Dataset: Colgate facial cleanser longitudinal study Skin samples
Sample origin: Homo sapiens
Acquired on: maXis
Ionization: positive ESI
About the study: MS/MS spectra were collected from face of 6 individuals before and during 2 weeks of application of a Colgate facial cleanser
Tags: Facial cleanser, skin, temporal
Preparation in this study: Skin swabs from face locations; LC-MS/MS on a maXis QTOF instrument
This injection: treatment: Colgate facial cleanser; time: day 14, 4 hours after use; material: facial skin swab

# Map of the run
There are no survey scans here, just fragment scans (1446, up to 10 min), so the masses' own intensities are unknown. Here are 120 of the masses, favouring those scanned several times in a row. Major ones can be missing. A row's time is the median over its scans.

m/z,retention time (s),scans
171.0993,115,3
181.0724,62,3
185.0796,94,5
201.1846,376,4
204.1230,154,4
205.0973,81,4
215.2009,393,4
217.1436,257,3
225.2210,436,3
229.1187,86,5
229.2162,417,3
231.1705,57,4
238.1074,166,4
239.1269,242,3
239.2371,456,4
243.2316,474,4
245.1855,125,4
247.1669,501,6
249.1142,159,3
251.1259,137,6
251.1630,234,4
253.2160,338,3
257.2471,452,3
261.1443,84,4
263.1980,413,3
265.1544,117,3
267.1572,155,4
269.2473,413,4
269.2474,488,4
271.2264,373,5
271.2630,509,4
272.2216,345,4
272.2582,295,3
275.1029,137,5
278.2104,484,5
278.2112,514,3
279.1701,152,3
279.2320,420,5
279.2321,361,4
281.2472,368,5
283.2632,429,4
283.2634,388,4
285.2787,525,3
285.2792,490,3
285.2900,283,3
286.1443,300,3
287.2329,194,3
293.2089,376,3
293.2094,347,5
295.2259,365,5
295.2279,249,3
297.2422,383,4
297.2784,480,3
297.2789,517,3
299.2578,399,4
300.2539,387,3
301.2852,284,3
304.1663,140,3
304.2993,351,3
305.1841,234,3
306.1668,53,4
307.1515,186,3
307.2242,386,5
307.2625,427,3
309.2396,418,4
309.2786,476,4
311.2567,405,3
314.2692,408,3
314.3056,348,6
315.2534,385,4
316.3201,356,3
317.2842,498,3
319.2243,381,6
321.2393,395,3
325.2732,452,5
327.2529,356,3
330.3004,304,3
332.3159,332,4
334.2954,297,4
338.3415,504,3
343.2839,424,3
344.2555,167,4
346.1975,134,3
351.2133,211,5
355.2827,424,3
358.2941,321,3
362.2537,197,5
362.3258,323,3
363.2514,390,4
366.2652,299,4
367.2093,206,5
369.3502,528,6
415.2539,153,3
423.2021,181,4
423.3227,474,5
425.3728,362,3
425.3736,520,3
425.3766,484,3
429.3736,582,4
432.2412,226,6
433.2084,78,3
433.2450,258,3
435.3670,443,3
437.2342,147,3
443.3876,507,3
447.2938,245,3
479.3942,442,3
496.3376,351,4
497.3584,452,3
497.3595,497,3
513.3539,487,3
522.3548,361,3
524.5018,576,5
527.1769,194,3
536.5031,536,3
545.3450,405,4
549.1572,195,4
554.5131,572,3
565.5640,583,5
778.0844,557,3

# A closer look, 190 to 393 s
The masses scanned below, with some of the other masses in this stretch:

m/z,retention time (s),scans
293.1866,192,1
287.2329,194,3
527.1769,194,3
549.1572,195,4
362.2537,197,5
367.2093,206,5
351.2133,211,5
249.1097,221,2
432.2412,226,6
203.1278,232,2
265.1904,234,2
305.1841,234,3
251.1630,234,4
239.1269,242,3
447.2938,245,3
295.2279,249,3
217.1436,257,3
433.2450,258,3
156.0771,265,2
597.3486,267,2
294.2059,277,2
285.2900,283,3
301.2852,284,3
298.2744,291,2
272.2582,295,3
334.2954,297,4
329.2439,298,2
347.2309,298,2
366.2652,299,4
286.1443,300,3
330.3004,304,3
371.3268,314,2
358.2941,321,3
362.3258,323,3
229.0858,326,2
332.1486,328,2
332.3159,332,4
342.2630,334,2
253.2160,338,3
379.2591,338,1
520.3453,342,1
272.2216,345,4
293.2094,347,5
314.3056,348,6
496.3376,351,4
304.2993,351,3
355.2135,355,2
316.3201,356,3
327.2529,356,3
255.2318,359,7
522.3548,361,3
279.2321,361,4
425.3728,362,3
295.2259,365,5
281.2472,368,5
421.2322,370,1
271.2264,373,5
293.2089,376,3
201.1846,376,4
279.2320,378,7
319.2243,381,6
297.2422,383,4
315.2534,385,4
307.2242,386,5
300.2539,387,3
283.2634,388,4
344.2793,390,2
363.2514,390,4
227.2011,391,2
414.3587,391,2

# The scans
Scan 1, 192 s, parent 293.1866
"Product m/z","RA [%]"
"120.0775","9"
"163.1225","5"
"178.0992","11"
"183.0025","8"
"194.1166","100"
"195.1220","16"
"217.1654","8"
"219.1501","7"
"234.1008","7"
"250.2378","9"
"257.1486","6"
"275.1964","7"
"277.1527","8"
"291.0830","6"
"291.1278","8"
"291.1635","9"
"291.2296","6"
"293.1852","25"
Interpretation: Likely formula C16H24N2O3 ([M+H]+, ion C16H25N2O3+). This scan alone may not settle the call.
Fragment ions:
  163.1225 = C10H15N2+
  194.1166 = C11H16NO2+ (C5H9NO lost)
  219.1501 = C13H19N2O+ (C3H6O2 lost)
  277.1527 = C15H21N2O3+ (CH4 lost)
  293.1852 = C16H25N2O3+ precursor

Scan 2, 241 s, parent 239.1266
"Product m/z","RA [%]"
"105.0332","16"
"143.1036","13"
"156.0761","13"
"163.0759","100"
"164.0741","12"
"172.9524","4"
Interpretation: Likely formula C13H18O4 ([M+H]+, ion C13H19O4+). Class: Benzene and substituted derivatives.
Fragment ions:
  105.0332 = C7H5O+
  163.0759 = C10H11O2+ (C3H8O2 lost)

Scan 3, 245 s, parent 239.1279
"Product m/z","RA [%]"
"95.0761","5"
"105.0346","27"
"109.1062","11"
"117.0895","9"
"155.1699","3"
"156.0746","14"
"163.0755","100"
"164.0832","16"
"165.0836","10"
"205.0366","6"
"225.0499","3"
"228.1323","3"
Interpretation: Likely formula C13H18O4 ([M+H]+, ion C13H19O4+).
Fragment ions:
  105.0346 = C7H5O+
  117.0895 = C6H13O2+
  163.0755 = C10H11O2+ (C3H8O2 lost)

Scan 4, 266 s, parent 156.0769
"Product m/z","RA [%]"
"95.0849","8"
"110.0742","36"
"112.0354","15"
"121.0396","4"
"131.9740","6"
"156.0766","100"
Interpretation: Ion formula probably C6H10N3O2+.

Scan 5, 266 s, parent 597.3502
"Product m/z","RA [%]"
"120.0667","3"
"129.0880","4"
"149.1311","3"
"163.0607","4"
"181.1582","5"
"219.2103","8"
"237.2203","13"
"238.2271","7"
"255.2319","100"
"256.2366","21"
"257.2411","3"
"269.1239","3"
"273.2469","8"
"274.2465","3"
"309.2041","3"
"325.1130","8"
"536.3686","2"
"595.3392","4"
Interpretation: Likely formula C28H52O13 ([M+H]+, ion C28H53O13+).
Fragment ions:
  181.1582 = C12H21O+
  219.2103 = C16H27+
  237.2203 = C16H29O+
  255.2319 = C16H31O2+
  325.1130 = C12H21O10+

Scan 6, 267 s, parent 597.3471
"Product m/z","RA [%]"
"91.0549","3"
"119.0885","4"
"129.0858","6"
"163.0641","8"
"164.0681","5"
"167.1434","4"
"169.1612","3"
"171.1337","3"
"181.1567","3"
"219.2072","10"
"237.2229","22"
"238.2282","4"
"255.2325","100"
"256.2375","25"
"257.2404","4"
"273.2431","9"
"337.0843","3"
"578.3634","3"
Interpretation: Likely formula C28H52O13 ([M+H]+, ion C28H53O13+).
Fragment ions:
  167.1434 = C11H19O+
  237.2229 = C16H29O+
  255.2325 = C16H31O2+
  273.2431 = C16H33O3+

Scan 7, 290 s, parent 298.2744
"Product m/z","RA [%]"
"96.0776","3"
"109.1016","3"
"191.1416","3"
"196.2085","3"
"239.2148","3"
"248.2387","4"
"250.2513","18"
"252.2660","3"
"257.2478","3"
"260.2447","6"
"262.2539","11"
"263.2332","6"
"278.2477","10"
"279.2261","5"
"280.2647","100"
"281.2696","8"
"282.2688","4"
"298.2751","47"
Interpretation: Likely formula C18H35NO2 ([M+H]+, ion C18H36NO2+).
Fragment ions:
  248.2387 = C17H30N+
  250.2513 = C17H32N+ (CH4O2 lost)
  262.2539 = C18H32N+ (2 H2O lost)
  280.2647 = C18H34NO+ (H2O lost)
  298.2751 = C18H36NO2+ precursor

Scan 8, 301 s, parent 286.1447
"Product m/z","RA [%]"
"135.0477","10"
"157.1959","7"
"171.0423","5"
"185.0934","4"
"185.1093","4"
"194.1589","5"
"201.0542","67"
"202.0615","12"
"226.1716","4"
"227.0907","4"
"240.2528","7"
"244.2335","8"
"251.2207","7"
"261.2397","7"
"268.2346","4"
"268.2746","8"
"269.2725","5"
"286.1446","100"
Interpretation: Ion formula C17H20NO3+; adduct and structure open.
Fragment ions:
  201.0542 = C12H9O3+ (C5H11N lost)
  286.1446 = C17H20NO3+ precursor

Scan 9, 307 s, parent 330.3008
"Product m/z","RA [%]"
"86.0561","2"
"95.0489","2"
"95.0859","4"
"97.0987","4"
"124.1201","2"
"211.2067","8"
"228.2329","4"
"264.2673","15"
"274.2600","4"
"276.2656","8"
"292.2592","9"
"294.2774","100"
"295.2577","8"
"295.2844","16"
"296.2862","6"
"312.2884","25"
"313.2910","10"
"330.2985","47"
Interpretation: Likely formula C19H39NO3 ([M+H]+, ion C19H40NO3+).
Fragment ions:
  211.2067 = C14H27O+
  264.2673 = C18H34N+
  294.2774 = C19H36NO+ (2 H2O lost)
  312.2884 = C19H38NO2+ (H2O lost)
  330.2985 = C19H40NO3+ precursor

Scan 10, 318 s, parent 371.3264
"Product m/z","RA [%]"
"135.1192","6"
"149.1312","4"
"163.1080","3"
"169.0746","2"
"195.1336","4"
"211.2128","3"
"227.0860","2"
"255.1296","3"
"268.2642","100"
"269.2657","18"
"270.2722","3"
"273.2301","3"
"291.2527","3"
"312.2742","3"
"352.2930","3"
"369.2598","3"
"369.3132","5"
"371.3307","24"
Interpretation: Ion formula C21H43N2O3+; adduct and structure open. Class: Carboxylic acids and derivatives.
Fragment ions:
  268.2642 = C17H34NO+

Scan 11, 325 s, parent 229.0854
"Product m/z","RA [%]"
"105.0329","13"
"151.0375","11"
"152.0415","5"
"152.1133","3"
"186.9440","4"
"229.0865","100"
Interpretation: Likely formula C14H12O3 ([M+H]+, ion C14H13O3+).
Fragment ions:
  105.0329 = C7H5O+
  151.0375 = C8H7O3+ (C6H6 lost)
  229.0865 = C14H13O3+ precursor
Candidates for C14H12O3 [M+H]+, with the chance of each:
  oxybenzone, COc1ccc(C(=O)c2ccccc2)c(O)c1 (32%)
  none of these (68%)

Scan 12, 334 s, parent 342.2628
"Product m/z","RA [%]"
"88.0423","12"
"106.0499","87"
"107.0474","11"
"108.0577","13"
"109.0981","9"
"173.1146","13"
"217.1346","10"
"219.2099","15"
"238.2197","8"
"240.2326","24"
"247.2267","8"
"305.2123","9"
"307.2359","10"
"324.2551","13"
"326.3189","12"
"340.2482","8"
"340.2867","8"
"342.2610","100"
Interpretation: Ion formula C19H36NO4+; adduct and structure open.
Fragment ions:
  106.0499 = C3H8NO3+
  219.2099 = C16H27+
  240.2326 = C15H30NO+
  247.2267 = C14H31O3+ (C5H5NO lost)
  324.2551 = C19H34NO3+ (H2O lost)
  342.2610 = C19H36NO4+ precursor

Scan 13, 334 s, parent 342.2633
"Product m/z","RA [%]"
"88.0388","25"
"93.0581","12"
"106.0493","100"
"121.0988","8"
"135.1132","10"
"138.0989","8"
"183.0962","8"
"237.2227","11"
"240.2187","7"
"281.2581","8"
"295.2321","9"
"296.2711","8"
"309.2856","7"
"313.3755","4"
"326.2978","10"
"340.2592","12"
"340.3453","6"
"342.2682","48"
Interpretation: Ion formula C19H36NO4+; adduct and structure open.
Fragment ions:
  88.0388 = C3H6NO2+
  106.0493 = C3H8NO3+
  237.2227 = C16H29O+

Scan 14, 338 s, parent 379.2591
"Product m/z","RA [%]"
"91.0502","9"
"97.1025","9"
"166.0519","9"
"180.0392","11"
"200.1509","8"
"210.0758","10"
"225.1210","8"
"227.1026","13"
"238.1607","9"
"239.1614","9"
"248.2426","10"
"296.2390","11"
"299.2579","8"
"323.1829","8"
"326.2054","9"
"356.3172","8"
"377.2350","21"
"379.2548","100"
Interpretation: Ion formula probably C19H36N2NaO4+. This ion alone may not settle the call.

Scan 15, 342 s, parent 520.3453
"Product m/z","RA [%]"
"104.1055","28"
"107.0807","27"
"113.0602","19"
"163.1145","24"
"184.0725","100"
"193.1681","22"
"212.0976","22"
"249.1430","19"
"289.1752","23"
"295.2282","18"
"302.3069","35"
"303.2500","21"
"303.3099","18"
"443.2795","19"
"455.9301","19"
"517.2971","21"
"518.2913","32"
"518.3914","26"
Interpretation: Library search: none. Formula: undetermined. Fragments with one fitting formula: 113.0602 C6H9O2+, 107.0807 C3H11N2O2+, 104.1055 C5H14NO+. Commonly read as 104.1055 (choline), though other structures fit.

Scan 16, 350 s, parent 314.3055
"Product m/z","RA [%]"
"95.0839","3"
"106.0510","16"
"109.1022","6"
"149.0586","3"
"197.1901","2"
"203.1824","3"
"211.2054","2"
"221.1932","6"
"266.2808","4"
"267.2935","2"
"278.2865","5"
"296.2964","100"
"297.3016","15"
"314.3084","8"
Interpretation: Likely formula C19H39NO2 ([M+H]+, ion C19H40NO2+).
Fragment ions:
  109.1022 = C8H13+
  296.2964 = C19H38NO+ (H2O lost)
  314.3084 = C19H40NO2+ precursor

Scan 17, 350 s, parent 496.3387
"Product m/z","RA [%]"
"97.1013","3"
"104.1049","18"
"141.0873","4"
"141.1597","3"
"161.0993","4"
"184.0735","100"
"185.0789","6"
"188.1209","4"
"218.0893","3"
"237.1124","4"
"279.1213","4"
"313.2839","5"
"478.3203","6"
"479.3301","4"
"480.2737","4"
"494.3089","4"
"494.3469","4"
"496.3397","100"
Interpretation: Ion formula C24H51NO7P+; adduct and structure open. Class: Glycerophospholipids.
Fragment ions:
  184.0735 = C5H15NO4P+
  496.3397 = C24H51NO7P+ precursor

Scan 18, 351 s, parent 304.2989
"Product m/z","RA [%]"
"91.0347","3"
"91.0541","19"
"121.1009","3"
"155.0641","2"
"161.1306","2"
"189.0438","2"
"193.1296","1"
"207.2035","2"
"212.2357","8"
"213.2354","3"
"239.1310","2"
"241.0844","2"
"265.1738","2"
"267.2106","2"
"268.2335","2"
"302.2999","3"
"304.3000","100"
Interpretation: Ion formula C21H38N+; adduct and structure open. Class: Benzene and substituted derivatives.
Fragment ions:
  91.0541 = C7H7+
  121.1009 = C9H13+
  212.2357 = C14H30N+ (C7H8 lost)
  304.3000 = C21H38N+ precursor

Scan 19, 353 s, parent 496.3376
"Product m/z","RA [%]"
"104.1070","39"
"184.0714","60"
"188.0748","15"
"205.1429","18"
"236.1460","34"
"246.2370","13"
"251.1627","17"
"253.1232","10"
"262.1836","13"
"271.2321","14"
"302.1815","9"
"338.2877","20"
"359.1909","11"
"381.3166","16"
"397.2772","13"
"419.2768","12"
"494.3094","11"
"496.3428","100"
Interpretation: lysophosphatidylcholine; LPC 16:0; C24H50NO7P; [M+H]+. The spectrum gives chain length, not branching or attachment site.
Fragment ions:
  104.1070 = C5H14NO+
  205.1429 = C10H21O4+
  251.1627 = C15H23O3+
  496.3428 = C24H51NO7P+ precursor

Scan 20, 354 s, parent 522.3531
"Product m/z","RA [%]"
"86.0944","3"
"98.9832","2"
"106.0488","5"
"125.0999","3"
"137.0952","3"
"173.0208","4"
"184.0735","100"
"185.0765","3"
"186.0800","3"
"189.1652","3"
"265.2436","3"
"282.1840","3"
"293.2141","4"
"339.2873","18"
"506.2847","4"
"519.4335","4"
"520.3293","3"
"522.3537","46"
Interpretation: Ion formula C26H53NO7P+; adduct and structure open.
Fragment ions:
  106.0488 = C3H8NO3+
  173.0208 = C3H10O6P+
  184.0735 = C5H15NO4P+
  339.2873 = C21H39O3+
  522.3537 = C26H53NO7P+ precursor

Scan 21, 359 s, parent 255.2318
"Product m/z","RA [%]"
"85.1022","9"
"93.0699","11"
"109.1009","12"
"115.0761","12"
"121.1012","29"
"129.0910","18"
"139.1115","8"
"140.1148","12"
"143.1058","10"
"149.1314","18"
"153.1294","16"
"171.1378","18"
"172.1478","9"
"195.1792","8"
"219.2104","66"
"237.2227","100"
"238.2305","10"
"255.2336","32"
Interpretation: Lipid FA 16:1 (C16H30O2, [M+H]+); chains and positions are not fixed.
Fragment ions:
  85.1022 = C6H13+
  93.0699 = C7H9+
  109.1009 = C8H13+
  115.0761 = C6H11O2+
  121.1012 = C9H13+
  129.0910 = C7H13O2+
  139.1115 = C9H15O+
  143.1058 = C8H15O2+
  171.1378 = C10H19O2+ (C6H12 lost)
  219.2104 = C16H27+ (2 H2O lost)
  237.2227 = C16H29O+ (H2O lost)
  255.2336 = C16H31O2+ precursor

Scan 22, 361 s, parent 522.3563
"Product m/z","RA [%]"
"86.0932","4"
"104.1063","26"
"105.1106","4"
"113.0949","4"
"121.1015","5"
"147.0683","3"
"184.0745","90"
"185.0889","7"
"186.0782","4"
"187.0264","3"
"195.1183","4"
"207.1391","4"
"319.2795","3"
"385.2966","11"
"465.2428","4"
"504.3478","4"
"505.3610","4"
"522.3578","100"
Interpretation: Lipid: LPC 18:1 (C26H52NO7P, [M+H]+).
Fragment ions:
  104.1063 = C5H14NO+
  113.0949 = C7H13O+
  121.1015 = C9H13+
  207.1391 = C13H19O2+
  504.3478 = C26H51NO6P+ (H2O lost)
  522.3578 = C26H53NO7P+ precursor

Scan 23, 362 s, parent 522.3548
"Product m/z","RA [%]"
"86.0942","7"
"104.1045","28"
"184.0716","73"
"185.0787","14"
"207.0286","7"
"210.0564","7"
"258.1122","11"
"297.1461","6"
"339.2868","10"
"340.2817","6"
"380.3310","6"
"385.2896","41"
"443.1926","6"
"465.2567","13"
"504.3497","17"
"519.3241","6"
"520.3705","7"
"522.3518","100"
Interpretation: Ion formula C26H53NO7P+; adduct and structure open. Class: Glycerophospholipids.
Fragment ions:
  184.0716 = C5H15NO4P+
  297.1461 = C12H26O6P+
  339.2868 = C21H39O3+
  340.2817 = C20H38NO3+
  380.3310 = C20H47NO3P+
  522.3518 = C26H53NO7P+ precursor

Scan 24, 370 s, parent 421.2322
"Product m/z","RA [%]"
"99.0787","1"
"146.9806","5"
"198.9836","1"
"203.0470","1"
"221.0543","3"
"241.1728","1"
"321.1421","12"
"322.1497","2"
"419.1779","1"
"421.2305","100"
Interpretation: Likely formula C18H39O7P ([M+Na]+, ion C18H39NaO7P+). Class: Organic phosphoric acids and derivatives.
Fragment ions:
  146.9806 = C2H5NaO4P+
  221.0543 = C6H15NaO5P+
  321.1421 = C12H27NaO6P+
  421.2305 = C18H39NaO7P+ precursor
Candidates for C18H39O7P [M+Na]+, with the chance of each:
  Tri(butoxyethyl)phosphate, CCCCOCCOP(=O)(OCCOCCCC)OCCOCCCC (17%)
  none of these (83%)

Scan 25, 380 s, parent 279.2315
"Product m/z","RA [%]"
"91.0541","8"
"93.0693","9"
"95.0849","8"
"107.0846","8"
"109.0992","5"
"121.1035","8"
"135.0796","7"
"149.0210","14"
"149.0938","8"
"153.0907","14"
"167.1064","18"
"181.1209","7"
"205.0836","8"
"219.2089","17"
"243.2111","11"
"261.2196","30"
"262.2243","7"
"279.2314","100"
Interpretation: Ion formula C18H31O2+; adduct and structure open. Class: Fatty Acyls.
Fragment ions:
  91.0541 = C7H7+
  93.0693 = C7H9+
  95.0849 = C7H11+
  107.0846 = C8H11+
  135.0796 = C9H11O+
  153.0907 = C9H13O2+
  167.1064 = C10H15O2+
  181.1209 = C11H17O2+ (C7H14 lost)
  219.2089 = C16H27+ (C2H4O2 lost)
  243.2111 = C18H27+ (2 H2O lost)
  261.2196 = C18H29O+ (H2O lost)
  279.2314 = C18H31O2+ precursor

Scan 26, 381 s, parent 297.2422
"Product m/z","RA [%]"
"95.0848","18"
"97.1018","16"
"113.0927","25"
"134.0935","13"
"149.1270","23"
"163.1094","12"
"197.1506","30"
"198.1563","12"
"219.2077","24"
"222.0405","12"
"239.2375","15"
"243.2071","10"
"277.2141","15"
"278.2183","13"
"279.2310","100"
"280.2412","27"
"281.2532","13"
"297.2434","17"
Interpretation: Ion formula C18H33O3+; adduct and structure open.
Fragment ions:
  95.0848 = C7H11+
  97.1018 = C7H13+
  239.2375 = C16H31O+ (C2H2O2 lost)
  279.2310 = C18H31O2+ (H2O lost)
  297.2434 = C18H33O3+ precursor

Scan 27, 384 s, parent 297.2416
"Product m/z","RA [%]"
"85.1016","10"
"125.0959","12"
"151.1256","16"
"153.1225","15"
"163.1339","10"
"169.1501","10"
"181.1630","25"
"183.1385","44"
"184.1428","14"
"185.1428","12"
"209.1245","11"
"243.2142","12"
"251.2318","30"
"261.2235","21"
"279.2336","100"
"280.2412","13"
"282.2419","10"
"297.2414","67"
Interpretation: Ion formula C18H33O3+; adduct and structure open.
Fragment ions:
  85.1016 = C6H13+
  125.0959 = C8H13O+
  163.1339 = C8H19O3+
  183.1385 = C11H19O2+
  279.2336 = C18H31O2+ (H2O lost)
  297.2414 = C18H33O3+ precursor

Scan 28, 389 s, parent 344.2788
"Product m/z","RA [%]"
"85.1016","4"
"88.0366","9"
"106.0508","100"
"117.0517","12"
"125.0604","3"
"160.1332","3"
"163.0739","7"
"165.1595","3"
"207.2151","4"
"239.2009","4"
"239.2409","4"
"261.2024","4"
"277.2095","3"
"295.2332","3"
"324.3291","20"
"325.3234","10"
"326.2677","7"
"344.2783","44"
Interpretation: Ion formula C19H38NO4+; adduct and structure open.
Fragment ions:
  106.0508 = C3H8NO3+
  163.0739 = C10H11O2+
  326.2677 = C19H36NO3+ (H2O lost)
  344.2783 = C19H38NO4+ precursor

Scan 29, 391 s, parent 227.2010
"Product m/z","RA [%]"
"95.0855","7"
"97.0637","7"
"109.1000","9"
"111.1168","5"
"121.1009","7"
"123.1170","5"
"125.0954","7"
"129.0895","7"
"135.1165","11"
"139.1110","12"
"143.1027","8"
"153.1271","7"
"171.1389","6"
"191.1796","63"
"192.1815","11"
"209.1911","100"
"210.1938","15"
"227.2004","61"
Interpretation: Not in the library, but it fragments like delta-Tridecalactone (CCCCCCCCC1CCCC(=O)O1) offset by +14.0157 = +CH2. Formula C14H26O2, [M+H]+. Probably one more CH2 (methylated form or homolog); the site is not known. The formula is firmer than the structure.
Fragment ions:
  95.0855 = C7H11+
  109.1000 = C8H13+
  111.1168 = C8H15+
  121.1009 = C9H13+
  123.1170 = C9H15+
  125.0954 = C8H13O+
  129.0895 = C7H13O2+ (C7H14 lost)
  139.1110 = C9H15O+ (C5H12O lost)
  153.1271 = C10H17O+ (C4H10O lost)
  171.1389 = C10H19O2+ (C4H8 lost)
  191.1796 = C14H23+ (2 H2O lost)
  209.1911 = C14H25O+ (H2O lost)
  227.2004 = C14H27O2+ precursor

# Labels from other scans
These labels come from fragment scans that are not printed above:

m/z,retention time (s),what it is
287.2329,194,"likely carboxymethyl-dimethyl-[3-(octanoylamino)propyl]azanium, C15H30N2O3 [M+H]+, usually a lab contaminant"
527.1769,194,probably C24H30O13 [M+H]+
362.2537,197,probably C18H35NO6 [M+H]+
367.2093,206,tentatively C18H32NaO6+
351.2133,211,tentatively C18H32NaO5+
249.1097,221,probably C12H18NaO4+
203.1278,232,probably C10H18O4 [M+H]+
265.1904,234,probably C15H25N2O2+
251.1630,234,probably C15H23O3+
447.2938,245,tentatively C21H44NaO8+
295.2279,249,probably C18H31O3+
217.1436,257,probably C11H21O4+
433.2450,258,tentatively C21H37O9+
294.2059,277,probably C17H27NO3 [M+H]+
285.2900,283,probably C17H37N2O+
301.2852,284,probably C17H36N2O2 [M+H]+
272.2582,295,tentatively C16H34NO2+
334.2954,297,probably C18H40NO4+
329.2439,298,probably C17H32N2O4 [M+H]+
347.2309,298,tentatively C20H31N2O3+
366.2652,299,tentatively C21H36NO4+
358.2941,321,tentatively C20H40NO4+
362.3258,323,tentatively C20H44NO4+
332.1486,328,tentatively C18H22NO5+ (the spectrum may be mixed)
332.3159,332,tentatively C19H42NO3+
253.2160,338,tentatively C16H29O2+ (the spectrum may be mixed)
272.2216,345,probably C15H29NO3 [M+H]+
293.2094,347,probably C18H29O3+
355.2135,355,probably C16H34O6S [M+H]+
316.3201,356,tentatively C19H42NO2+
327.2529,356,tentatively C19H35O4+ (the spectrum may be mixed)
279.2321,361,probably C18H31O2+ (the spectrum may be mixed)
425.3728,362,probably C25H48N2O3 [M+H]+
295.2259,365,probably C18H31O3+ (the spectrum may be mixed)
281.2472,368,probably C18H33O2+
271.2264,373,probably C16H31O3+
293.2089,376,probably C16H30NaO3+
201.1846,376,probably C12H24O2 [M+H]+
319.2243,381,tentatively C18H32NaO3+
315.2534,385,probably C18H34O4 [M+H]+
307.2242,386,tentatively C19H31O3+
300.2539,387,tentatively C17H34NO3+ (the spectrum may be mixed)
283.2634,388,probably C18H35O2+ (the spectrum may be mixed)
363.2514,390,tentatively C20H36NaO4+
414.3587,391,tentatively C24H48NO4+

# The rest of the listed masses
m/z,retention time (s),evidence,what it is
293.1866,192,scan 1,probably C16H24N2O3 [M+H]+
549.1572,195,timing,probably [M+Na]+ of the molecule that gives 527.1769 (C24H30O13)
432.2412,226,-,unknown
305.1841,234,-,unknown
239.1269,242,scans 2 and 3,probably C13H18O4 [M+H]+
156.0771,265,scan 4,tentatively C6H10N3O2+
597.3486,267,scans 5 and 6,probably C28H52O13 [M+H]+
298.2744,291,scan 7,probably C18H35NO2 [M+H]+
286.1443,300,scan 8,C17H20NO3+
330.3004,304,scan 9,probably C19H39NO3 [M+H]+
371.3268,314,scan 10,C21H43N2O3+
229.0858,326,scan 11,probably C14H12O3 [M+H]+
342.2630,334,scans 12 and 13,C19H36NO4+
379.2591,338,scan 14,tentatively C19H36N2NaO4+
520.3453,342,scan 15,unknown
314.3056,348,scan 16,probably C19H39NO2 [M+H]+
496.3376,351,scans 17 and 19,"LPC 16:0, C24H50NO7P [M+H]+"
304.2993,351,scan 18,C21H38N+
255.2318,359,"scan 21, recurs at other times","FA 16:1, C16H30O2 [M+H]+ (perhaps background, or a peak's tail)"
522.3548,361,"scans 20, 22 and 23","LPC 18:1, C26H52NO7P [M+H]+"
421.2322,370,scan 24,probably C18H39O7P [M+Na]+
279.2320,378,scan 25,C18H31O2+
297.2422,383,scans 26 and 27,C18H33O3+
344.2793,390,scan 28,C19H38NO4+
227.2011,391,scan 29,probably C14H26O2 [M+H]+

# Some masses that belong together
- At 194 s, 2 masses probably come from one molecule, C24H30O13: 527.1769 [M+H]+ and 549.1572 [M+Na]+.